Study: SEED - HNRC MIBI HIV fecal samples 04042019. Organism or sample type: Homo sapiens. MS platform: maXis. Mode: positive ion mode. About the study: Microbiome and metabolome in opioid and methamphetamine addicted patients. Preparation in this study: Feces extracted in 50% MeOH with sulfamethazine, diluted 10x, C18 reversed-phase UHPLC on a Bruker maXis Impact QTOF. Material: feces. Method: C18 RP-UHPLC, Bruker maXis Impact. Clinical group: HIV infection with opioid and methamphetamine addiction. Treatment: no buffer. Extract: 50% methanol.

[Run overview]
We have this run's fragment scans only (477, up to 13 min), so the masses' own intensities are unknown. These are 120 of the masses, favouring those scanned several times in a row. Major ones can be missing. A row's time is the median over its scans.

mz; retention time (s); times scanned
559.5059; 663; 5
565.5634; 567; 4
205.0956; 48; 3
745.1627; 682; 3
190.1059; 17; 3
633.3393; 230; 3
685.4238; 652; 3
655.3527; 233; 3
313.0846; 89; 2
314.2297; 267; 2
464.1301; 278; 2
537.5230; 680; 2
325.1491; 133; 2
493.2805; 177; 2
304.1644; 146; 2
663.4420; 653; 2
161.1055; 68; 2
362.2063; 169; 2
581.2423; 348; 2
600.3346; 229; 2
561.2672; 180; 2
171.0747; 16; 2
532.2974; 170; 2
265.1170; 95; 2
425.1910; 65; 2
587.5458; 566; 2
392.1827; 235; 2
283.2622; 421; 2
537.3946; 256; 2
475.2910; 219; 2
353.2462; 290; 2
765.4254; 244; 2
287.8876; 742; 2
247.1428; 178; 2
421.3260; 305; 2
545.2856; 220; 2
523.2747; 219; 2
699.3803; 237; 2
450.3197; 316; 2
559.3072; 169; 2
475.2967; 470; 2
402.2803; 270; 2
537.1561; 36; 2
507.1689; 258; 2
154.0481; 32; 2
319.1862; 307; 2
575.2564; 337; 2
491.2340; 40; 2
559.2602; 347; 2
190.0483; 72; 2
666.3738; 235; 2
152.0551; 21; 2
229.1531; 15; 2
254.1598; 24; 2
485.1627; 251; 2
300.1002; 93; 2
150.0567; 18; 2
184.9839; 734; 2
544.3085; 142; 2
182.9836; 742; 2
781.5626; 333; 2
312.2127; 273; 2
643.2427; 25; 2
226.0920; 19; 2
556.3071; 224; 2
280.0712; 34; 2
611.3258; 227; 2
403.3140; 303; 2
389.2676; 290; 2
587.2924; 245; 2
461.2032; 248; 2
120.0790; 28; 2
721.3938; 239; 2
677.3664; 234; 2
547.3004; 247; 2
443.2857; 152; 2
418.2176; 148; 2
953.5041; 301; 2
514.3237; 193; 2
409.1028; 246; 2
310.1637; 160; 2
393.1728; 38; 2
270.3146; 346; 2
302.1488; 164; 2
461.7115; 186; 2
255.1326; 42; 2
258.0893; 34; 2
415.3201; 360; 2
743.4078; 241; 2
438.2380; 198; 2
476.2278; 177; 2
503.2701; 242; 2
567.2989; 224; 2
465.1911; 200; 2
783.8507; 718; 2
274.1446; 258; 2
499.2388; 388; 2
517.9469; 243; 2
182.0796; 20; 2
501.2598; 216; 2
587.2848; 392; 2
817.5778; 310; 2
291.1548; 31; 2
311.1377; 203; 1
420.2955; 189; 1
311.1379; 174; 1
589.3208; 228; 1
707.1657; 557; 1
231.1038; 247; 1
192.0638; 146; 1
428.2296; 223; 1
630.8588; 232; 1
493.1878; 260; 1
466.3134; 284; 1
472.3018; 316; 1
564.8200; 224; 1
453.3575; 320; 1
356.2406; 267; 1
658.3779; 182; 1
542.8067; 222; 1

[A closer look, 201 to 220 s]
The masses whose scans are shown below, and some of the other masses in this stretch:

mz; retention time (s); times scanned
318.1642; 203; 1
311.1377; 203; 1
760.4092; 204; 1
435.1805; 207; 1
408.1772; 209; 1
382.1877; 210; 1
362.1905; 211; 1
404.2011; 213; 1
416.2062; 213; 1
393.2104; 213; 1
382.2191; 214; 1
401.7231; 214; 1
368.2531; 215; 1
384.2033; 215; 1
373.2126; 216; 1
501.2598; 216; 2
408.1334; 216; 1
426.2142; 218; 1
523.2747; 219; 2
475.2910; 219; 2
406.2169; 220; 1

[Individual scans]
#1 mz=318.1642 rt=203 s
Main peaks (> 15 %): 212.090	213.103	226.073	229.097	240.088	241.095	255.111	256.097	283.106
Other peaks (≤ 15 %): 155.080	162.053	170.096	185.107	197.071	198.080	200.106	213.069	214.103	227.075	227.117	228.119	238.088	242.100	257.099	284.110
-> Reads as calcium adduct ion (CaC13H30N2O2S+). Confidence 0.60.

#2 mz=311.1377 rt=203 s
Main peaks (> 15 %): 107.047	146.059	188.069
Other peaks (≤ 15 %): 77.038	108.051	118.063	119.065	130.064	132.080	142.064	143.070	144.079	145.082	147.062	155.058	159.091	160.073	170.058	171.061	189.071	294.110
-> C18H18N2O3, [M+H]+: O=C(O)C(Cc1c[nH]c2ccccc12)NCc1ccccc1O or an isomer (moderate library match).
Assigned peaks: 107.047 C7H7O+; 118.063 C8H8N+ (loss of C10H11NO3); 130.064 C9H8N+ (loss of C9H11NO3); 132.080 C9H10N+ (loss of C9H9NO3); 144.079 C10H10N+ (loss of C8H9NO3); 146.059 C9H8NO+ (loss of C9H11NO2); 159.091 C10H11N2+ (loss of C8H8O3); 170.058 C11H8NO+ (loss of C7H11NO2); 188.069 C11H10NO2+ (loss of C7H9NO); 294.110 C18H16NO3+ (loss of NH3)

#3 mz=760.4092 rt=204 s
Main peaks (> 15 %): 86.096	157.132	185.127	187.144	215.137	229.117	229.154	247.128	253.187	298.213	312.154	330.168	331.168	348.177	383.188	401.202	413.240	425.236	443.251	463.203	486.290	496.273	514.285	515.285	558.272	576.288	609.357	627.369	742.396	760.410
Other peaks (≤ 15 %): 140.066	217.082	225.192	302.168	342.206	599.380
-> Precursor loses H2O to 742.396. By mass alone: 86.096 C5H12N+. Commonly read as 86.096 (leucine or isoleucine immonium), though other structures fit.

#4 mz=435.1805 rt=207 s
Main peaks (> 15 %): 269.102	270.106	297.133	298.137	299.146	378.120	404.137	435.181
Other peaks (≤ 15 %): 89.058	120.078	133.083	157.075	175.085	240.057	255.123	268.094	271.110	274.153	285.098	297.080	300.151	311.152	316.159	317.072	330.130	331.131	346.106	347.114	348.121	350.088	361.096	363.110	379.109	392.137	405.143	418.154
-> Precursor loses CH5N to 404.137. Tentative formulas, best first: C27H23N4O2+ 0.36.

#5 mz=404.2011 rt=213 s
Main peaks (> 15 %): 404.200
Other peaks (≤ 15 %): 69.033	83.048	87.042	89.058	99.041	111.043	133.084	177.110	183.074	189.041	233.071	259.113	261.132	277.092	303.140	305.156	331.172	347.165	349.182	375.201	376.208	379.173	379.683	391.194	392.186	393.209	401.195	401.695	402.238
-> Ion formula probably C20H31NNaO6+. This ion alone may not settle the call. Confidence 0.50.
Assigned peaks: 69.033 C4H5O+; 83.048 C5H7O+; 87.042 C4H7O2+; 89.058 C4H9O2+; 111.043 C6H7O2+; 133.084 C6H13O3+; 177.110 C8H17O4+; 183.074 C11H12NaO+; 261.132 C12H21O6+ (loss of C8H10NNa); 376.208 C19H31NNaO5+ (loss of CO); 404.200 C20H31NNaO6+ (precursor)

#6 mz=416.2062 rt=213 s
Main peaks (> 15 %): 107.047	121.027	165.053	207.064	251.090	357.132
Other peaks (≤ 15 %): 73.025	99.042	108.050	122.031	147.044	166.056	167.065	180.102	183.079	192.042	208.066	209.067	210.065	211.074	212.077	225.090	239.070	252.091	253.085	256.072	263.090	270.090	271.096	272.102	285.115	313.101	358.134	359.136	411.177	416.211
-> Ion formula probably C23H30NO6+. Confidence 0.55.
Assigned peaks: 107.047 C7H7O+; 121.027 C7H5O2+; 165.053 C9H9O3+; 207.064 C11H11O4+; 211.074 C14H11O2+; 239.070 C15H11O3+ (loss of C8H19NO3); 251.090 C13H15O5+ (loss of C10H15NO); 271.096 C16H15O4+ (loss of C7H15NO2); 357.132 C20H21O6+ (loss of C3H9N)

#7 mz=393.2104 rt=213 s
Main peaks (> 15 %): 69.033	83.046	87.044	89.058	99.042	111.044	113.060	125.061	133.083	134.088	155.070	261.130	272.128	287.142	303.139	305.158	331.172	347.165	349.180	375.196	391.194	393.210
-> Precursor loses H2O to 375.196, C2H6O to 347.165. By mass alone: 89.058 C4H9O2+, 87.044 C4H7O2+. Commonly read as 89.058 (polyethylene glycol unit), though other structures fit.

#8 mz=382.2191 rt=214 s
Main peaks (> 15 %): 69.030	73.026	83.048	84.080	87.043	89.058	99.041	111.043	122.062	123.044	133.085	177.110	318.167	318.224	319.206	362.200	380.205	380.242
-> Ion formula probably C20H32NO6+. This scan alone may not settle the call. Confidence 0.79.
Assigned peaks: 73.026 C3H5O2+; 83.048 C5H7O+; 84.080 C5H10N+; 87.043 C4H7O2+; 89.058 C4H9O2+; 111.043 C6H7O2+; 123.044 C7H7O2+; 133.085 C6H13O3+; 177.110 C8H17O4+; 318.167 C18H24NO4+

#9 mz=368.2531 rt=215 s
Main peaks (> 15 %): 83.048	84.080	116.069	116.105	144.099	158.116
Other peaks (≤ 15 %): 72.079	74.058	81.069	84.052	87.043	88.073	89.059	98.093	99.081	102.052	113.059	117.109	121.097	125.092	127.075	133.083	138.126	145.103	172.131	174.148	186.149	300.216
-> By mass alone: 116.069 C5H10NO2+, 99.081 C6H11O+, 89.059 C4H9O2+, 88.073 C4H10NO+, 87.043 C4H7O2+, 84.080 C5H10N+, 74.058 C3H8NO+, 72.079 C4H10N+. Commonly read as 84.080 (lysine or pipecolate immonium), though other structures fit. Tentative formulas, best first: C19H34N3O4+ 0.36.

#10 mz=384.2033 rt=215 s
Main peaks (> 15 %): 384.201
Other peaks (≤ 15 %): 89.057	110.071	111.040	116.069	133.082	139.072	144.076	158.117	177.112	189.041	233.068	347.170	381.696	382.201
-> Ion formula probably C23H27N3NaO+. This scan alone may not settle the call. Confidence 0.69.
Assigned peaks: 110.071 C5H8N3+; 144.076 C8H11NNa+; 384.201 C23H27N3NaO+ (precursor)

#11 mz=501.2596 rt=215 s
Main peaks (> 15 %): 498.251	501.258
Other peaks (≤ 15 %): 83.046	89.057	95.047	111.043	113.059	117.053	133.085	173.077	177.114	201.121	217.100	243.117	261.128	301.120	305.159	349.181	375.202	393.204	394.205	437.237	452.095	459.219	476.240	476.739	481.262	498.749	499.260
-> Precursor loses CH2O2 + H2O to 437.237. By mass alone: 117.053 C5H9O3+, 89.057 C4H9O2+. Commonly read as 89.057 (polyethylene glycol unit), though other structures fit.

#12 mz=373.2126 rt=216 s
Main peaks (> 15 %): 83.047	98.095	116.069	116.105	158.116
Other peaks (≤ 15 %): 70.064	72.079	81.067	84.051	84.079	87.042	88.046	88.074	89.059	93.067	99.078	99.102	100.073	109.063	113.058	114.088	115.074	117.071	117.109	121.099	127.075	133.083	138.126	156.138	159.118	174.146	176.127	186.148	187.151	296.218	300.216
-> By mass alone: 116.069 C5H10NO2+, 98.095 C6H12N+, 89.059 C4H9O2+, 87.042 C4H7O2+, 72.079 C4H10N+. Tentative formulas, best first: C18H33N2O4S+ 0.16.

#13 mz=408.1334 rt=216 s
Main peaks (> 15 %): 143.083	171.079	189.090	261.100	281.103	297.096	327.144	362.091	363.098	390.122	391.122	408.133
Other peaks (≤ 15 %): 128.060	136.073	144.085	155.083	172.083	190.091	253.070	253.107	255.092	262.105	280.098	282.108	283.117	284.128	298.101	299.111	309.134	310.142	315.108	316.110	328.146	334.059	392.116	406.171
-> Precursor loses H2O to 390.122, C2H6O to 362.091.

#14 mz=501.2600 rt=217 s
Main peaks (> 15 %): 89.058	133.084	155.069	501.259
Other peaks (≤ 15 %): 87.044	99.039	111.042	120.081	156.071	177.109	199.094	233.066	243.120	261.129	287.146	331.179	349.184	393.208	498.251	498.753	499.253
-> By mass alone: 89.058 C4H9O2+, 87.044 C4H7O2+. Commonly read as 89.058 (polyethylene glycol unit), though other structures fit.

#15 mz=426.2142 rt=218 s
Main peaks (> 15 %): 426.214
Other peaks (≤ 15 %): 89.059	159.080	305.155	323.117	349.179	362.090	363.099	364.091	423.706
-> Ion formula probably C22H28N5O4+. This scan alone may not settle the call.

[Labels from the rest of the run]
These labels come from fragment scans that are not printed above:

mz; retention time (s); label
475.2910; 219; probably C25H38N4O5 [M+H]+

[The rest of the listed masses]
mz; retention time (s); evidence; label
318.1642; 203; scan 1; probably a calcium adduct ion
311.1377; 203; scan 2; tentatively O=C(O)C(Cc1c[nH]c2ccccc12)NCc1ccccc1O or an isomer, C18H18N2O3 [M+H]+
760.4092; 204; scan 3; unlabelled
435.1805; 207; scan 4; unlabelled
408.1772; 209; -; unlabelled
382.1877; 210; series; likely an ethoxylated polymer, one of a series 44.026 Da apart in neutral mass
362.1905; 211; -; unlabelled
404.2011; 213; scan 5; tentatively C20H31NNaO6+, in a PEG-type series, so probably a contaminant
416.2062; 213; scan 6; tentatively C23H30NO6+
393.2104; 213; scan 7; unlabelled
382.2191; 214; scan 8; tentatively C20H32NO6+
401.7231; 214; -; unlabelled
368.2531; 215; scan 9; unlabelled
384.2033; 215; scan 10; tentatively C23H27N3NaO+
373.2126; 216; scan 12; unlabelled
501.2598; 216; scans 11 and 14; unlabelled
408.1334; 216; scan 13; unlabelled
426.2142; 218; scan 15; tentatively C22H28N5O4+
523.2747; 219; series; likely an ethoxylated polymer, one of a series 44.026 Da apart in neutral mass
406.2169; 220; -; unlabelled